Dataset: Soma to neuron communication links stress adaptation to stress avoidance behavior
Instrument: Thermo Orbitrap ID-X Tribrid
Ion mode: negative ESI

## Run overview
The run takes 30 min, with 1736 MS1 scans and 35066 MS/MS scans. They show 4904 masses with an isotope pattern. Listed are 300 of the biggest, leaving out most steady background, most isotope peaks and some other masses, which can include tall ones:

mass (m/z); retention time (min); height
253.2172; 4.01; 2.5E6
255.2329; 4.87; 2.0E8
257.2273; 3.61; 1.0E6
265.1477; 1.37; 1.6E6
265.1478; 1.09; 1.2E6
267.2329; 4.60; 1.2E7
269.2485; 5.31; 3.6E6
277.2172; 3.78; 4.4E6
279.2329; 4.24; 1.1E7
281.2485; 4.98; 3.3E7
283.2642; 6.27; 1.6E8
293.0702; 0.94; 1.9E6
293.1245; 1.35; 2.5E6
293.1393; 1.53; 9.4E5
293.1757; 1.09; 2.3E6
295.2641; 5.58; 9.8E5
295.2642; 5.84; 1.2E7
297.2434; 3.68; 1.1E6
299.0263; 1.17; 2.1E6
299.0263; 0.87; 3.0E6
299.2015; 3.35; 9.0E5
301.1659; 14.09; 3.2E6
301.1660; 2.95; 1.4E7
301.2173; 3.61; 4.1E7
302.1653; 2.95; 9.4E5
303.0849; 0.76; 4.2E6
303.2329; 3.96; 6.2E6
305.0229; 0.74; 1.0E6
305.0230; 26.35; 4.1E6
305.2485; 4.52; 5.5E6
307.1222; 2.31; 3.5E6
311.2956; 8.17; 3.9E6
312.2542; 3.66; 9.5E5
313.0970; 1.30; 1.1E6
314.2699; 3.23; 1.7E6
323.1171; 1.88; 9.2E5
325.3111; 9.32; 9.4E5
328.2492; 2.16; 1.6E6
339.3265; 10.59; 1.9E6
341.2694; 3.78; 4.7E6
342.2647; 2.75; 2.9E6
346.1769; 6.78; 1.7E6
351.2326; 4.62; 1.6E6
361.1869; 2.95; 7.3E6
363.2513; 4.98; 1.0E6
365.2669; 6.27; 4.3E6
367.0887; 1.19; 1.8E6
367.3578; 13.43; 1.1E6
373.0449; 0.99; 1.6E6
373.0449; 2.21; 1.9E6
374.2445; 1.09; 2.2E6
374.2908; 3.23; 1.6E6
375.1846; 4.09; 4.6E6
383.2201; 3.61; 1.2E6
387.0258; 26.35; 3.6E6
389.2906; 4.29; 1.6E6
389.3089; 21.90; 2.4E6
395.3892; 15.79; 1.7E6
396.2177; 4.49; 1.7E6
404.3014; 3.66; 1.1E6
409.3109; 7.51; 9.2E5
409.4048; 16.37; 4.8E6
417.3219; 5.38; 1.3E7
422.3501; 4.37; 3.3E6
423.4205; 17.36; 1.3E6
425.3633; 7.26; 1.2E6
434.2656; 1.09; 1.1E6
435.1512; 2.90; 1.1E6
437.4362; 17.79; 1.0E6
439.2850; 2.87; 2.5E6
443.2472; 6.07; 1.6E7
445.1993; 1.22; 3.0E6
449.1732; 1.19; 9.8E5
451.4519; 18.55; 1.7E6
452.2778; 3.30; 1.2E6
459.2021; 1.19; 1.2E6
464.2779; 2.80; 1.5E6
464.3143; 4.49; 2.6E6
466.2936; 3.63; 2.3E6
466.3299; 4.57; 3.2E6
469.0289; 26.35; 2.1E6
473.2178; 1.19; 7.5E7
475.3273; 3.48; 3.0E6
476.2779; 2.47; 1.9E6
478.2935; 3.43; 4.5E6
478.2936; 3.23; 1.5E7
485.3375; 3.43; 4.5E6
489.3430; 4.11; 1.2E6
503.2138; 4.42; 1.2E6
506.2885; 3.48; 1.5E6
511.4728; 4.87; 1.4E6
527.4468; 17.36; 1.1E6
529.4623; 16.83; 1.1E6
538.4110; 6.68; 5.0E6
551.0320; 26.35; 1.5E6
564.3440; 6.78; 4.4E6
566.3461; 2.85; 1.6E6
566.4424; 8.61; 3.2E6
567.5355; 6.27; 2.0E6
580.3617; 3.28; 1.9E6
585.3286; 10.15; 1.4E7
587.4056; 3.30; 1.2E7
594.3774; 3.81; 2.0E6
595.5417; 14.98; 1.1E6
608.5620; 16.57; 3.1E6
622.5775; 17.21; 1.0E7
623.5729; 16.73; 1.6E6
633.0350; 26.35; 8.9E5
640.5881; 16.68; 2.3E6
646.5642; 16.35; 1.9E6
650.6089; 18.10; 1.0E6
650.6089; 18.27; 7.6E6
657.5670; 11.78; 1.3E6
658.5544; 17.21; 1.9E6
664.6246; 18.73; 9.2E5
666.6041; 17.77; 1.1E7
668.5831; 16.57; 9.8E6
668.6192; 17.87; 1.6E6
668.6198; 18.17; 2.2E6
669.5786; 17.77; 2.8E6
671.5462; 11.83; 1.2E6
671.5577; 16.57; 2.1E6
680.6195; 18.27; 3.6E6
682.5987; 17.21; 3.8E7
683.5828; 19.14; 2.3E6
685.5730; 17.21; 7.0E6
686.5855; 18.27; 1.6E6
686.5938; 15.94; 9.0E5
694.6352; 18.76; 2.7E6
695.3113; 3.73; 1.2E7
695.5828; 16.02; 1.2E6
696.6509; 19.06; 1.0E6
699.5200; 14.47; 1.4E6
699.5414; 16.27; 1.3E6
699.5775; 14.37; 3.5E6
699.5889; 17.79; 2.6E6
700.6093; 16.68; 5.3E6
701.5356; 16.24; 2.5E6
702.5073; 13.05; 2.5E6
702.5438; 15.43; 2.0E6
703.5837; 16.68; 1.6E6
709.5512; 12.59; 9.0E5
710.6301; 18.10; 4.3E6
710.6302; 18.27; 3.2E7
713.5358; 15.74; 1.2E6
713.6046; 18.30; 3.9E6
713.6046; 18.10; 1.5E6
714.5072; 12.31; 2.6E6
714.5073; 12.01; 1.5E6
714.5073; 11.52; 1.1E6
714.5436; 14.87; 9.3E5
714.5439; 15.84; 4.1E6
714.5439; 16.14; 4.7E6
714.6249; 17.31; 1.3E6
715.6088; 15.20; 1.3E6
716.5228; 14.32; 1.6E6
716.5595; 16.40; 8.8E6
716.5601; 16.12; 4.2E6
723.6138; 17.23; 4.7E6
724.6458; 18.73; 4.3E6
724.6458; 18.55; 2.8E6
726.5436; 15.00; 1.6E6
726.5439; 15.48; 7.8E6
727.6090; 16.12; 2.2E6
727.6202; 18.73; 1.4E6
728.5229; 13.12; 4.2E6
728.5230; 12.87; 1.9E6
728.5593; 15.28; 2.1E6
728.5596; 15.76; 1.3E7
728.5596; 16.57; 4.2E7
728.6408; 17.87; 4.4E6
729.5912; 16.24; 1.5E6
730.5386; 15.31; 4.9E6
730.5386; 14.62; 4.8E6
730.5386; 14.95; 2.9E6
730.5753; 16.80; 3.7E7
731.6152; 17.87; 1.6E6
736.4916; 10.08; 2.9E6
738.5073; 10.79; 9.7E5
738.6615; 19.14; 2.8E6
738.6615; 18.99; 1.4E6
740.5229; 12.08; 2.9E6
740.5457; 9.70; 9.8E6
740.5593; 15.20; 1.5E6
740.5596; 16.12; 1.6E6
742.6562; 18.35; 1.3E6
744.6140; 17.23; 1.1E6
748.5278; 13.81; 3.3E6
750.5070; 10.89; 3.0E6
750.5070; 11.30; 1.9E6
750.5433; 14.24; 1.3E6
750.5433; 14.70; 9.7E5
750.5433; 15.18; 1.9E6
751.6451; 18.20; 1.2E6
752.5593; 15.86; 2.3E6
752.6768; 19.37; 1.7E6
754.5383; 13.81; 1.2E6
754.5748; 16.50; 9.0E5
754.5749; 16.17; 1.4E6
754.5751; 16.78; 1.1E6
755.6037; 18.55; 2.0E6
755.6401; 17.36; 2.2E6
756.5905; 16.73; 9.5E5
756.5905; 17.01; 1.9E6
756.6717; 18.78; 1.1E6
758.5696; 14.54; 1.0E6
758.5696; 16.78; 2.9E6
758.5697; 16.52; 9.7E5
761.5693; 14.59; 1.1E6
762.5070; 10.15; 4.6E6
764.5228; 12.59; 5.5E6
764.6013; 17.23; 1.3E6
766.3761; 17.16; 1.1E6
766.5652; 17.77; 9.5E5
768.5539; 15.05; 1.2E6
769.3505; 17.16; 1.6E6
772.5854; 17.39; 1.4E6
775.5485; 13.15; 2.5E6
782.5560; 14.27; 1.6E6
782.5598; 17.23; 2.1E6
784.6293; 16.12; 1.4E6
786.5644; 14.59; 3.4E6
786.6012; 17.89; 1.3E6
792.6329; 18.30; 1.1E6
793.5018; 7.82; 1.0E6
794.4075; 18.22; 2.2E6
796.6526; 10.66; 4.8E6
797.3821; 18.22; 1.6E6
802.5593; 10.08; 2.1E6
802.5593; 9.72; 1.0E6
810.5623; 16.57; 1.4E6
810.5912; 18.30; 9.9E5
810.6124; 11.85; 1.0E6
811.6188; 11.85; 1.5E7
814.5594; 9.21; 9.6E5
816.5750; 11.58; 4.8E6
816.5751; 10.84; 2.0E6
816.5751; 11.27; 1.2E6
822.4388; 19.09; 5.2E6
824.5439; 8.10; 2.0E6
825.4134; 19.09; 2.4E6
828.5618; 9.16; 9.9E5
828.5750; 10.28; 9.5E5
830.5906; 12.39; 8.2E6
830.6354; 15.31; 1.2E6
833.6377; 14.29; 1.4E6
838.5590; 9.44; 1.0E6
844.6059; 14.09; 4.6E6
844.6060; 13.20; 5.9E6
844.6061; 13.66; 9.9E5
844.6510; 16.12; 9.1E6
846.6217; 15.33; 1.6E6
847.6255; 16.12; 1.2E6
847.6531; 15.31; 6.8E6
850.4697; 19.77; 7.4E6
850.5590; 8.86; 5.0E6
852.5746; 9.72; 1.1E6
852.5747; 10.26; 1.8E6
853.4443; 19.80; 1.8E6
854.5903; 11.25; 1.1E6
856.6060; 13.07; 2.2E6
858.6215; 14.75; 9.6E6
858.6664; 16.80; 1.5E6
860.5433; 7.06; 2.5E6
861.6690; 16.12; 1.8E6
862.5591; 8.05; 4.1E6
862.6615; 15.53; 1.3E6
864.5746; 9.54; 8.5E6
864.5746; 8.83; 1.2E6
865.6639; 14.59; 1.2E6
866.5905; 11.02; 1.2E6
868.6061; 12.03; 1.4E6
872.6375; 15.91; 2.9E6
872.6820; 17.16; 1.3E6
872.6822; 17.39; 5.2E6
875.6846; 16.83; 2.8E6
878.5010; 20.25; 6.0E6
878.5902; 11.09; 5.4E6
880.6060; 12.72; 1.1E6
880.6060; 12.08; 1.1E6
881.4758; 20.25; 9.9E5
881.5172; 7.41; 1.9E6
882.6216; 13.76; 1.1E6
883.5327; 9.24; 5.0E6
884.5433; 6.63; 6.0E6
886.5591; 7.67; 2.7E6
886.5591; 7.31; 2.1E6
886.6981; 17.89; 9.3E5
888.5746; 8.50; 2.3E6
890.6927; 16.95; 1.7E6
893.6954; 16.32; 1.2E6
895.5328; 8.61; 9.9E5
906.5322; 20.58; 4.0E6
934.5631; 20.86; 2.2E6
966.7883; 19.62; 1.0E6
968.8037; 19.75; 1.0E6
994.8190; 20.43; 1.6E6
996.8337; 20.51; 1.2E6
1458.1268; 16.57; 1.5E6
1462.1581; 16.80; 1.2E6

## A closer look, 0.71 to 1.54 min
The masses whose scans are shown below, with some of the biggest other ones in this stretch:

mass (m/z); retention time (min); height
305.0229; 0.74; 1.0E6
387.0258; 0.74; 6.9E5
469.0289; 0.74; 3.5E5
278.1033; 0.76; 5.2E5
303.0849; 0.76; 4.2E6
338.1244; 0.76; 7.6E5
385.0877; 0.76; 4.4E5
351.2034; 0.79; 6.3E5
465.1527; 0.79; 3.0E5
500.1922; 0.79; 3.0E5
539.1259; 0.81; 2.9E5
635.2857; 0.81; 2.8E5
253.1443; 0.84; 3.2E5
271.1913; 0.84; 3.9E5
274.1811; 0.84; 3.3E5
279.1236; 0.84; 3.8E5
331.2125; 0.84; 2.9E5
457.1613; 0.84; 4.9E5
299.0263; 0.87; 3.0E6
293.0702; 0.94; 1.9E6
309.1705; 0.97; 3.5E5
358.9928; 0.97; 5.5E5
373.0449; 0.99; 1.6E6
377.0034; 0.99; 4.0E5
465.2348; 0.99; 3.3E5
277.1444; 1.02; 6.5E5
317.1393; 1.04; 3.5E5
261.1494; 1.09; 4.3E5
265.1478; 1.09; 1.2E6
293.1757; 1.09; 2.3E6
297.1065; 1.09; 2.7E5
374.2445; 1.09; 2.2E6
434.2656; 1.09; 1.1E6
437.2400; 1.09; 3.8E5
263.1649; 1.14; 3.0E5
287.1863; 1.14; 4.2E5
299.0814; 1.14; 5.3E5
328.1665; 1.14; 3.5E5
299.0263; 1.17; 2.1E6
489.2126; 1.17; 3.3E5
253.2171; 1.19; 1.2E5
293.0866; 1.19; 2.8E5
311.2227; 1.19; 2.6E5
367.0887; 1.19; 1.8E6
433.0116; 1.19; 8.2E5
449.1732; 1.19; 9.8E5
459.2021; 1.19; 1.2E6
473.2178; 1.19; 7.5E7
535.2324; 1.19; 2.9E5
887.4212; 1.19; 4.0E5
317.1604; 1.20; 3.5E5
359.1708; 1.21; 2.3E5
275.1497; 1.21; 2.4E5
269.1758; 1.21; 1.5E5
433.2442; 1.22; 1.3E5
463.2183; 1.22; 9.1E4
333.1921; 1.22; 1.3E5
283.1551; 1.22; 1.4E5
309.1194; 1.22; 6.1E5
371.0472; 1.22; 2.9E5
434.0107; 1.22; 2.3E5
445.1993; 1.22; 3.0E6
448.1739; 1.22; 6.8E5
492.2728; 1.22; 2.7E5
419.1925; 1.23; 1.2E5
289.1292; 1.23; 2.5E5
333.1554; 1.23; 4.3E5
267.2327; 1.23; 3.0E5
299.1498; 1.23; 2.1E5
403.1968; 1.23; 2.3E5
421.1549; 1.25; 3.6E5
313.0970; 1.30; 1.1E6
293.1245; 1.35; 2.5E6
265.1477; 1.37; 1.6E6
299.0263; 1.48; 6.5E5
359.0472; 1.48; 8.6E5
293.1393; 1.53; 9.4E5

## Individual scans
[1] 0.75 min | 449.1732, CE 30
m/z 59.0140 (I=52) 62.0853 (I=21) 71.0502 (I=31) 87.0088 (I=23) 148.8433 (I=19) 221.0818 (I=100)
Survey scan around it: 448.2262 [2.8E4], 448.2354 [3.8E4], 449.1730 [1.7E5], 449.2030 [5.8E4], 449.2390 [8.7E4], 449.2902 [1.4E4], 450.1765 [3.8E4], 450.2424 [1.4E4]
Candidate ion formulas, none certain: C23H30O7P-, score 0.70. Top candidate: [M-H]- of C23H31O7P. Under C23H30O7P-: fragments: 221.0818 C12H13O4-, 87.0088 C3H3O3-, 71.0502 C4H7O-, 59.0140 C2H3O2-.

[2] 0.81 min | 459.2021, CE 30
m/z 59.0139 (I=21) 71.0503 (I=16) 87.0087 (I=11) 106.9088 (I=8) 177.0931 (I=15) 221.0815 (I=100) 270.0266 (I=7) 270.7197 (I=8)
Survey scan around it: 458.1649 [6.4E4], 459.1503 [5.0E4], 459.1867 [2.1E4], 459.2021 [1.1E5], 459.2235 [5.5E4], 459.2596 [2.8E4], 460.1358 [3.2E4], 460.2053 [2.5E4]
Tentative composition C25H31O8-. The spectrum may be mixed.
Fragment ions:
  59.0139: C2H3O2-
  71.0503: C4H7O-
  87.0087: C3H3O3-
  177.0931: C11H13O2-
  221.0815: C12H13O4-

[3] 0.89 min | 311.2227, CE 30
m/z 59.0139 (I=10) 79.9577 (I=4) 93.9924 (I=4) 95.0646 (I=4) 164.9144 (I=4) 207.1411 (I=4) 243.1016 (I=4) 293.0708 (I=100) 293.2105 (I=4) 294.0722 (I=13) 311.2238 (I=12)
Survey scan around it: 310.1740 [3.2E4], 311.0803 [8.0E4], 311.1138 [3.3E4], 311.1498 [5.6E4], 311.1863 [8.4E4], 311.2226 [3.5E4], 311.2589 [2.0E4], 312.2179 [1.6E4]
Tentative composition C18H31O4-. Another ion of the same compound would help confirm this. Much of the strong signal is not assigned to this ion. The spectrum may be mixed.

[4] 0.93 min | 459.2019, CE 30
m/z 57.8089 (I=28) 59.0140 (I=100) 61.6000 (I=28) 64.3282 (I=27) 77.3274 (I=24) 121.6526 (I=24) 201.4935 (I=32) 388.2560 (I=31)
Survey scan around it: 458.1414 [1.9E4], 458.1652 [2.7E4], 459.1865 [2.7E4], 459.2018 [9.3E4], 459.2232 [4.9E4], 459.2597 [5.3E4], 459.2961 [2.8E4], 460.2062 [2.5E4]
The ion is C25H31O8-. A better scan would help confirm this. Much of the strong signal is not assigned to this ion. The spectrum may be mixed.

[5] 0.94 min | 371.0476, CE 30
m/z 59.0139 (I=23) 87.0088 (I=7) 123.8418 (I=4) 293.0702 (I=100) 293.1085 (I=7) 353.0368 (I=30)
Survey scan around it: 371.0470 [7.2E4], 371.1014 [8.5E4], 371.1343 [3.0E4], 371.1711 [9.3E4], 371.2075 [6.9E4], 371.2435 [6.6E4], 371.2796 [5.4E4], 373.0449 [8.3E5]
Mass differences fit H2O to 353.0368. The spectrum may be mixed.

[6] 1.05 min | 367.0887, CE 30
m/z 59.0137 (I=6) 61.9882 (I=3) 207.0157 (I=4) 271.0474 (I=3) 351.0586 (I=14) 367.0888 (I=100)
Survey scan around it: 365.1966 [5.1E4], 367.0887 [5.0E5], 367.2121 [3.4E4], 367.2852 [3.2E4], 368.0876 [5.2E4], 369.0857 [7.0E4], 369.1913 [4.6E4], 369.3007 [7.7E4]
Candidate ion formulas, none certain: C14H15N4O8-, score 0.49.

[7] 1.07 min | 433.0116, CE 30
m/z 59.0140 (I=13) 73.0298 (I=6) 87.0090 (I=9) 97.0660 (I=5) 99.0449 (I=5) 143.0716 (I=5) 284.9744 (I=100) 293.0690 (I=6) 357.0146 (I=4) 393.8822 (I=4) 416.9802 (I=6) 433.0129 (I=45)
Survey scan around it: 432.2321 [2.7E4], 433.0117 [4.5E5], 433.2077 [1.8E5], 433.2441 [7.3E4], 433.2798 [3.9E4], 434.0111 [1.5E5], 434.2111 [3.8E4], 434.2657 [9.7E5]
No confident match or formula.

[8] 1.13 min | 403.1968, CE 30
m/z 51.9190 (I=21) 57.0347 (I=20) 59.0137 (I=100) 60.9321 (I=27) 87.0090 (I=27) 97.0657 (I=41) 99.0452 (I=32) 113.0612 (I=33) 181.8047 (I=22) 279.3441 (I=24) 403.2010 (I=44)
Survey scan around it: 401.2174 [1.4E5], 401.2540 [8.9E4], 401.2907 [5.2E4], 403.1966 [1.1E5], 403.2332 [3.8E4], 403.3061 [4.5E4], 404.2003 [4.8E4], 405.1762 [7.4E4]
The ion is C19H31O9-.
Fragment ions:
  57.0347: C3H5O-
  59.0137: C2H3O2-
  87.0090: C3H3O3-
  97.0657: C6H9O-
  99.0452: C5H7O2-
  113.0612: C6H9O2-
  403.2010: C19H31O9- precursor

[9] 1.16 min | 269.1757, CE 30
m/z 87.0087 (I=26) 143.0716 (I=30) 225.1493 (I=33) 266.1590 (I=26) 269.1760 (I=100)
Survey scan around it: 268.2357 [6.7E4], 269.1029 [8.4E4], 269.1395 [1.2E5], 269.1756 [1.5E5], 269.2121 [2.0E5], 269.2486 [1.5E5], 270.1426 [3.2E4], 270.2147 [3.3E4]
The ion is C15H25O4-.
Chance of each structure for C15H26O4 [M-H]-:
  plakortide L, CCCC=CC1(CC)CC(CC)C(CC(=O)O)OO1, p=0.11
  none of these, p=0.89
Fragment ions:
  87.0087: C3H3O3- (loss of C12H22O)
  143.0716: C7H11O3- (loss of C8H14O)
  225.1493: C13H21O3- (loss of C2H4O)
  269.1760: C15H25O4- precursor

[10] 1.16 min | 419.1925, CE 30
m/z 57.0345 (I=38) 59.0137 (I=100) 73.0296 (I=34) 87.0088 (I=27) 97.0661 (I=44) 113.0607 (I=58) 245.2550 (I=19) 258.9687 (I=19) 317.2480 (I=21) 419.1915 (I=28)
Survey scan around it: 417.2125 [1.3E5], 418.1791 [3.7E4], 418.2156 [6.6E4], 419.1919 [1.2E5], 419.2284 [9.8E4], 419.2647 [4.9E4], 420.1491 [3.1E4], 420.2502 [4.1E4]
The ion is C19H31O10-.
Fragment ions:
  57.0345: C3H5O-
  59.0137: C2H3O2-
  73.0296: C3H5O2-
  87.0088: C3H3O3-
  97.0661: C6H9O-
  113.0607: C6H9O2-
  419.1915: C19H31O10- precursor

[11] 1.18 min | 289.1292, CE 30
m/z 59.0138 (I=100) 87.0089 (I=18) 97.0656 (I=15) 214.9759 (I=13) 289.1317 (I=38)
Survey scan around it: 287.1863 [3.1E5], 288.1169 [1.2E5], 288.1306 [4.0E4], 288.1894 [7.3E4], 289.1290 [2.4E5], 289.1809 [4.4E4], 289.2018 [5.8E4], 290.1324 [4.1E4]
Tentative composition C13H21O7-.
Fragment ions:
  59.0138: C2H3O2-
  87.0089: C3H3O3-
  97.0656: C6H9O- (loss of C7H12O6)
  289.1317: C13H21O7- precursor

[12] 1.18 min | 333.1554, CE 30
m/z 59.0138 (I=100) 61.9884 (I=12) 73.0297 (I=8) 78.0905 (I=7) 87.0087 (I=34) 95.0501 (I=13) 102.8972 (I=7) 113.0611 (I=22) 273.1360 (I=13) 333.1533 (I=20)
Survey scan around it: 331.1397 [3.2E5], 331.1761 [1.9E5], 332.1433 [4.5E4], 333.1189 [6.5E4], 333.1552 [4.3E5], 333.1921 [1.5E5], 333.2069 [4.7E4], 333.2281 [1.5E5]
The ion is C15H25O8-.
Fragment ions:
  59.0138: C2H3O2-
  73.0297: C3H5O2-
  87.0087: C3H3O3-
  95.0501: C6H7O-
  113.0611: C6H9O2-
  333.1533: C15H25O8- precursor

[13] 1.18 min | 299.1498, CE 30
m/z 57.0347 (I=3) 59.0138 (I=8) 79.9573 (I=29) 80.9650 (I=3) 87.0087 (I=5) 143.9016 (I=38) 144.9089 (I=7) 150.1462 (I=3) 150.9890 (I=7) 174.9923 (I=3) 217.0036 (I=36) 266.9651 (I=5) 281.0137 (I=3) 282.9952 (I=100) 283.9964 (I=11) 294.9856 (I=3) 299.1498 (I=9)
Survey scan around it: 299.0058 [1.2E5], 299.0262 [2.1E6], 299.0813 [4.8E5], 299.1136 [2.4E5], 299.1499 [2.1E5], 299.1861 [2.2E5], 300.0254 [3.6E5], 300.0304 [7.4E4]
Tentative composition C15H23O6-. Another ion of the same compound would help confirm this. The spectrum may be mixed.

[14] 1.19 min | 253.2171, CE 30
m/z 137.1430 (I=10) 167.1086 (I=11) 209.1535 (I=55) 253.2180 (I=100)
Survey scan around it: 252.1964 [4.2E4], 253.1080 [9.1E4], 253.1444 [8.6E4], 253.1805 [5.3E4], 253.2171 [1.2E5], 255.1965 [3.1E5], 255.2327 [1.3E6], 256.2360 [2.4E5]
C16H29O2-; most likely C16H30O2 as [M-H]-. No structure assigned. The spectrum may be mixed.

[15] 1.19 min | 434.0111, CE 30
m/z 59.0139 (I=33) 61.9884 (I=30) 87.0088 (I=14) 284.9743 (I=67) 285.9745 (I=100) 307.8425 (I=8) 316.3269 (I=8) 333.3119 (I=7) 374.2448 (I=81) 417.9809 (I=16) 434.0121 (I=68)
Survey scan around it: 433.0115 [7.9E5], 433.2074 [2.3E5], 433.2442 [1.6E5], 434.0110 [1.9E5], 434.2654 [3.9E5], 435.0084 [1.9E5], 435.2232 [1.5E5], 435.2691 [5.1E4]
Not annotated. The spectrum may be mixed.

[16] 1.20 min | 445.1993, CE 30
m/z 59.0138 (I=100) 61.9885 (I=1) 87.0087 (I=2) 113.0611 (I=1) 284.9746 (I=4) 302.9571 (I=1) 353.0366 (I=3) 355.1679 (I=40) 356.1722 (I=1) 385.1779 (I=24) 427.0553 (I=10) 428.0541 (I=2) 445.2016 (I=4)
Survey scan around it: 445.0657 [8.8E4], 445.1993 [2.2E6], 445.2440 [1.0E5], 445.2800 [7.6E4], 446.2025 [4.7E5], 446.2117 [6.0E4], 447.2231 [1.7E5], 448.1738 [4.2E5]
Mass differences fit C2H4O2 to 385.1779. Candidate ion formulas, none certain: C21H34O8P-, score 0.83. Top candidate: [M-H]- of C21H35O8P. Under C21H34O8P-: assigned product ions: 385.1779 C19H30O6P-, 355.1679 C18H28O5P-, 59.0138 C2H3O2-.

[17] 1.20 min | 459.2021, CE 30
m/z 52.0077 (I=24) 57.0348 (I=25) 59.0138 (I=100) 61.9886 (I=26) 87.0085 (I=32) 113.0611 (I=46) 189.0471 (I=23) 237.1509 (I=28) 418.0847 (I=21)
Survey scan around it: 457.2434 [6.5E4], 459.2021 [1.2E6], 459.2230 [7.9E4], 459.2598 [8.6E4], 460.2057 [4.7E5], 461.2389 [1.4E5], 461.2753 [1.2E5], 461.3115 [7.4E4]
The ion is C25H31O8-.
Fragment ions:
  57.0348: C3H5O-
  59.0138: C2H3O2-
  87.0085: C3H3O3-
  113.0611: C6H9O2-

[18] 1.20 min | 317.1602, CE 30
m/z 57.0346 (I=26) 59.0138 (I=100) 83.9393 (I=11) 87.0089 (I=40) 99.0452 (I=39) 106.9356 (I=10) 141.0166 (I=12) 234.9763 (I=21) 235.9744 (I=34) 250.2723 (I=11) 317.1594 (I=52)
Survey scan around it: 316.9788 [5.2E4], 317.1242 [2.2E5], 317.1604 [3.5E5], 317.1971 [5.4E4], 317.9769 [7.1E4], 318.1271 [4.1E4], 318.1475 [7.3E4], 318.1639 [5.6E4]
Tentative composition C15H25O7-.
Fragment ions:
  57.0346: C3H5O-
  59.0138: C2H3O2-
  87.0089: C3H3O3-
  99.0452: C5H7O2-
  317.1594: C15H25O7- precursor

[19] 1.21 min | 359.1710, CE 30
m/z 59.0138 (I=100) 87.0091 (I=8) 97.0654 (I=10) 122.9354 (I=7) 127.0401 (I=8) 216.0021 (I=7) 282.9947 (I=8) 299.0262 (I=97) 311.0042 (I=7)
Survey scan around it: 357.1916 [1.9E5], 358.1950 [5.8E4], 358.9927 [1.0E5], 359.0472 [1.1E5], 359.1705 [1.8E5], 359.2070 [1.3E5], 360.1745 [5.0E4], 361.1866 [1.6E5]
Tentative composition C17H27O8-. A better scan would help confirm this. The spectrum may be mixed.
Fragment ions:
  59.0138: C2H3O2-
  87.0091: C3H3O3-
  97.0654: C6H9O-
  127.0401: C6H7O3-

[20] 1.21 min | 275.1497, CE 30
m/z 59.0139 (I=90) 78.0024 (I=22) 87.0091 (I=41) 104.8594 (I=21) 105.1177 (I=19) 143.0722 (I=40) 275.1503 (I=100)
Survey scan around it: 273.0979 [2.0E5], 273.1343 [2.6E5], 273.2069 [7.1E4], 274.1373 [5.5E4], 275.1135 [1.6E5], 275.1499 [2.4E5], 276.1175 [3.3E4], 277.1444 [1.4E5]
The ion is C13H23O6-. A better scan would help confirm this.
Fragment ions:
  59.0139: C2H3O2-
  87.0091: C3H3O3- (loss of C10H20O3)
  143.0722: C7H11O3- (loss of C6H12O3)
  275.1503: C13H23O6- precursor

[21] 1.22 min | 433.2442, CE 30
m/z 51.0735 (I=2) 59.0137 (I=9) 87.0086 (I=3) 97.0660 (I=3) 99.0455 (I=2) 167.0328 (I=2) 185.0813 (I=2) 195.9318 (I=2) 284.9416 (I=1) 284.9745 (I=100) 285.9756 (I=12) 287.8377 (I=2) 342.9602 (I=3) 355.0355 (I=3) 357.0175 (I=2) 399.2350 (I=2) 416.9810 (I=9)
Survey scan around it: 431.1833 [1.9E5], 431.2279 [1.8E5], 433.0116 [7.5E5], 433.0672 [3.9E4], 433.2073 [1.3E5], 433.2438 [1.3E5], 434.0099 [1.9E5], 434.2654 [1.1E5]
Tentative composition C21H37O9-. Another ion of the same compound would help confirm this. Much of the strong signal is not assigned to this ion. The spectrum may be mixed.

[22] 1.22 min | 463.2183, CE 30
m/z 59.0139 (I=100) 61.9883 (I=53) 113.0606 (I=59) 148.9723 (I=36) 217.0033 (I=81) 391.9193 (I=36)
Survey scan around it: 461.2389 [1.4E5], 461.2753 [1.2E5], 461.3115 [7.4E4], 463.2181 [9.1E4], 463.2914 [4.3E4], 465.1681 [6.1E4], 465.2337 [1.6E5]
Tentative composition C21H35O11-. Another ion of the same compound would help confirm this.
Fragment ions:
  59.0139: C2H3O2-
  113.0606: C6H9O2-

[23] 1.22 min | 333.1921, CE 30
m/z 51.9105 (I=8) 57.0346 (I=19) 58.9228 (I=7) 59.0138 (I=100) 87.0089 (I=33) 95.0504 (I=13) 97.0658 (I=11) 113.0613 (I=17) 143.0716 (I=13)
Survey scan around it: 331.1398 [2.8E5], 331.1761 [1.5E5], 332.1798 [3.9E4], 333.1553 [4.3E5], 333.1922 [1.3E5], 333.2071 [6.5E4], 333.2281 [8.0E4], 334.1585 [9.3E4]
Tentative composition C16H29O7-. Another ion of the same compound would help confirm this. The spectrum may be mixed.
Fragment ions:
  57.0346: C3H5O-
  59.0138: C2H3O2-
  87.0089: C3H3O3-
  95.0504: C6H7O-
  97.0658: C6H9O-
  113.0613: C6H9O2-
  143.0716: C7H11O3- (loss of C9H18O4)

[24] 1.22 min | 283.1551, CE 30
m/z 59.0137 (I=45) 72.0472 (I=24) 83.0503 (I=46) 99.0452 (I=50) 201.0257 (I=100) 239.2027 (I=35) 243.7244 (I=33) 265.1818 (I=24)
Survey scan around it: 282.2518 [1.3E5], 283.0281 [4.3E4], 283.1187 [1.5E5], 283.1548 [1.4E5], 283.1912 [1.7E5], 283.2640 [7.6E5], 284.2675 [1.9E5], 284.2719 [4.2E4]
Tentative composition C15H23O5-. A better scan would help confirm this. The spectrum may be mixed.

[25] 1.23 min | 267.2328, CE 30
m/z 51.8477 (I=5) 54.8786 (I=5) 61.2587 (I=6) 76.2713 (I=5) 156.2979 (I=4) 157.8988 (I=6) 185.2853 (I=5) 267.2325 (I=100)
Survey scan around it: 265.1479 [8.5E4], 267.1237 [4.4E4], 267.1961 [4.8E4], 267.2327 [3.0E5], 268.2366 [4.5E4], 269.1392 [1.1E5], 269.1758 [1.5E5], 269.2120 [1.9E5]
The ion is C17H31O2-. A better scan would help confirm this.

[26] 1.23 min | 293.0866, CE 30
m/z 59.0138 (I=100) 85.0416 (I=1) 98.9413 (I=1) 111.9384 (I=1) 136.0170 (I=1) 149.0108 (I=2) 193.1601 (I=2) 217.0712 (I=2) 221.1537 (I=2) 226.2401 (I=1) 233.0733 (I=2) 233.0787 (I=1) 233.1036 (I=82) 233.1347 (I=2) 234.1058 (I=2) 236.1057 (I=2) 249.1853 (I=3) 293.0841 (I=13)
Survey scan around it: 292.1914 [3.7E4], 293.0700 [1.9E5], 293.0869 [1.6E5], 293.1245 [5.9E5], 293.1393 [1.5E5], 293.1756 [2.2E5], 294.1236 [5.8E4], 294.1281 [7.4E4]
Candidate ion formulas, none certain: C11H17O9-, score 0.42. The spectrum may be mixed.

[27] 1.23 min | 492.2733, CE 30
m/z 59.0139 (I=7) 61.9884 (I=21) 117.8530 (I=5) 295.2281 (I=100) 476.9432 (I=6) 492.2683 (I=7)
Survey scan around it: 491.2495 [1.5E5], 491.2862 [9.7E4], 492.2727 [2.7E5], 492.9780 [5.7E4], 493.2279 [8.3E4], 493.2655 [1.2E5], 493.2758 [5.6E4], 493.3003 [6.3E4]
The ion is C23H43NO8P-. Likely class: Glycerophospholipids. A better scan would help confirm this.
Fragment ions:
  59.0139: C2H3O2-
  295.2281: C18H31O3- (loss of C5H12NO5P)
  492.2683: C23H43NO8P- precursor

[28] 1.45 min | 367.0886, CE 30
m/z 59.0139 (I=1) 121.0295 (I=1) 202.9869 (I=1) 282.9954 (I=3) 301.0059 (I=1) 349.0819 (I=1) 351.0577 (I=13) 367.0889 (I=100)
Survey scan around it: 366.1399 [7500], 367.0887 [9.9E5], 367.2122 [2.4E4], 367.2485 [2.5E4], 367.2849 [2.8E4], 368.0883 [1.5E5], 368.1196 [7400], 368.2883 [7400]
Reads as metal adduct ion.

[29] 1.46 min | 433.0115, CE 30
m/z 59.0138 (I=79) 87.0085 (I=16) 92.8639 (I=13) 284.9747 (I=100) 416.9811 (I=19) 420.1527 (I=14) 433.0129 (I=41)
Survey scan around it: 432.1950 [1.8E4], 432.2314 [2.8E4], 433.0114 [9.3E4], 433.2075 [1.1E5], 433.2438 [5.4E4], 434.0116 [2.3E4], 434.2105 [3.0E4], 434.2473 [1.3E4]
Unknown. The spectrum may be mixed.

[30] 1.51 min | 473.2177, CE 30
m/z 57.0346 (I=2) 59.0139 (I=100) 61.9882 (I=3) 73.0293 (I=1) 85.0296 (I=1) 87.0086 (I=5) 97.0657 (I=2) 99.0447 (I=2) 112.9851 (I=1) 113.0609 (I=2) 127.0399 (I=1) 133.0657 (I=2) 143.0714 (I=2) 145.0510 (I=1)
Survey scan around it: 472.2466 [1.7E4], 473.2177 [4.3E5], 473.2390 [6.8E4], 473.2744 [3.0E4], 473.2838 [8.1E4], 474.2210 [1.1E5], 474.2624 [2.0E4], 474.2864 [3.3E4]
Tentative composition C26H33O8-. A better scan would help confirm this.
Fragment ions:
  59.0139: C2H3O2-
  87.0086: C3H3O3-

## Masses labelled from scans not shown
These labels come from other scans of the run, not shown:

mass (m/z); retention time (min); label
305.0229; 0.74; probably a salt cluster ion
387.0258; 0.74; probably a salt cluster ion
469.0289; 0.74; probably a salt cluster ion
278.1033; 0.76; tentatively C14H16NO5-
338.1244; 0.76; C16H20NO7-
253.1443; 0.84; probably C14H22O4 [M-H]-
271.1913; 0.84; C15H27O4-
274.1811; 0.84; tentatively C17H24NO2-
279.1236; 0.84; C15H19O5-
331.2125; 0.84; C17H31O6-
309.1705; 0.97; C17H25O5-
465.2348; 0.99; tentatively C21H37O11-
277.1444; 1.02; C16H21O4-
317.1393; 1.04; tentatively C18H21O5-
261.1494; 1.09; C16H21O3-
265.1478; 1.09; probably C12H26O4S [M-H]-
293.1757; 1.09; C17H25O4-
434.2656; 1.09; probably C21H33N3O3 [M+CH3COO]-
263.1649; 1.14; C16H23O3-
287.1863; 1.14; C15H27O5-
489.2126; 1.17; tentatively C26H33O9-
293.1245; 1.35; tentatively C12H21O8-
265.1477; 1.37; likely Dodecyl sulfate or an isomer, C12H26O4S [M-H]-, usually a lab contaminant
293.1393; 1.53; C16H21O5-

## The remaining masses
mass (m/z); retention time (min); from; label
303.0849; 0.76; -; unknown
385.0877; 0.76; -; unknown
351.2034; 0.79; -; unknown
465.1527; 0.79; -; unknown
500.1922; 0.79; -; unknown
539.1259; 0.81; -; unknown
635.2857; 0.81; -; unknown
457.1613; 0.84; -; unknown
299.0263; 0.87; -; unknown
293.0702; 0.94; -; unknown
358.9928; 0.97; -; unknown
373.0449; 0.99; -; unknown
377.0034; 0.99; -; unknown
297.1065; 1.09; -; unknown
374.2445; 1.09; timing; probably [M-H]- of the molecule that gives 434.2656 (C21H33N3O3)
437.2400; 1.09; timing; probably [M+NO3]- of the molecule that gives 434.2656 (C21H33N3O3)
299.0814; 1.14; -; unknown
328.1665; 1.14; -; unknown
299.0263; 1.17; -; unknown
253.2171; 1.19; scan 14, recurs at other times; probably C16H30O2 [M-H]- (the spectrum may be mixed) (perhaps background, or a peak's tail)
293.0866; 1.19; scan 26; unknown
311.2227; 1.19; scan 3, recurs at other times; tentatively C18H31O4- (the spectrum may be mixed) (perhaps background, or a peak's tail)
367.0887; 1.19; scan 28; probably a metal adduct ion
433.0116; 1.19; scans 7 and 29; unknown
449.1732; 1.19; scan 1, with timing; probably [M+Cl]- of the molecule that gives 473.2178 (tentatively C24H30O6)
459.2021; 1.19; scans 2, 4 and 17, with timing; probably [M+HCOO]- of the molecule that gives 473.2178 (tentatively C24H30O6)
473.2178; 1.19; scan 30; tentatively C26H33O8-, which with 459.2021 and 449.1732 fits [M+CH3COO]- of C24H30O6
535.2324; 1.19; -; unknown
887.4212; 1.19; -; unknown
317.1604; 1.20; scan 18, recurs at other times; tentatively C15H25O7- (perhaps background, or a peak's tail)
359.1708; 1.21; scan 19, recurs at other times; tentatively C17H27O8- (the spectrum may be mixed) (perhaps background, or a peak's tail)
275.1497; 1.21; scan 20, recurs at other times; probably C13H23O6- (perhaps background, or a peak's tail)
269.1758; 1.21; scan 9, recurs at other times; C15H25O4- (perhaps background, or a peak's tail)
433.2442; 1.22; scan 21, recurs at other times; tentatively C21H37O9- (the spectrum may be mixed) (perhaps background, or a peak's tail)
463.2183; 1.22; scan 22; tentatively C21H35O11-
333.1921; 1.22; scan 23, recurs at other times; tentatively C16H29O7- (the spectrum may be mixed) (perhaps background, or a peak's tail)
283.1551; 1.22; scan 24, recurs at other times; tentatively C15H23O5- (the spectrum may be mixed) (perhaps background, or a peak's tail)
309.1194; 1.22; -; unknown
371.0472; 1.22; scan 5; unknown
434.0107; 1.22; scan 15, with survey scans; probably an isotope peak of 433.0116
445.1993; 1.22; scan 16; unknown
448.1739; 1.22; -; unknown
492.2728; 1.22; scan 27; probably C23H43NO8P-
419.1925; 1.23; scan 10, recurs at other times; C19H31O10- (perhaps background, or a peak's tail)
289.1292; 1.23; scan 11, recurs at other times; tentatively C13H21O7- (perhaps background, or a peak's tail)
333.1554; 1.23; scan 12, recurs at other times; C15H25O8- (perhaps background, or a peak's tail)
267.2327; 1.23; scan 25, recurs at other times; probably C17H31O2- (perhaps background, or a peak's tail)
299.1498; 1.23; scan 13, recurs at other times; tentatively C15H23O6- (the spectrum may be mixed) (perhaps background, or a peak's tail)
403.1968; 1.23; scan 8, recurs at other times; C19H31O9- (perhaps background, or a peak's tail)
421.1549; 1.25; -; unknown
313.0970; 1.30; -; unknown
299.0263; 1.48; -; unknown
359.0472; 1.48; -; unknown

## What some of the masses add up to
- At 1.09 min, 3 masses probably come from one molecule, C21H33N3O3: 434.2656 [M+CH3COO]-, 374.2445 [M-H]- and 437.2400 [M+NO3]-.
- At 1.19 min, 3 masses probably come from one molecule, C24H30O6: 473.2178 [M+CH3COO]-, 459.2021 [M+HCOO]- and 449.1732 [M+Cl]-.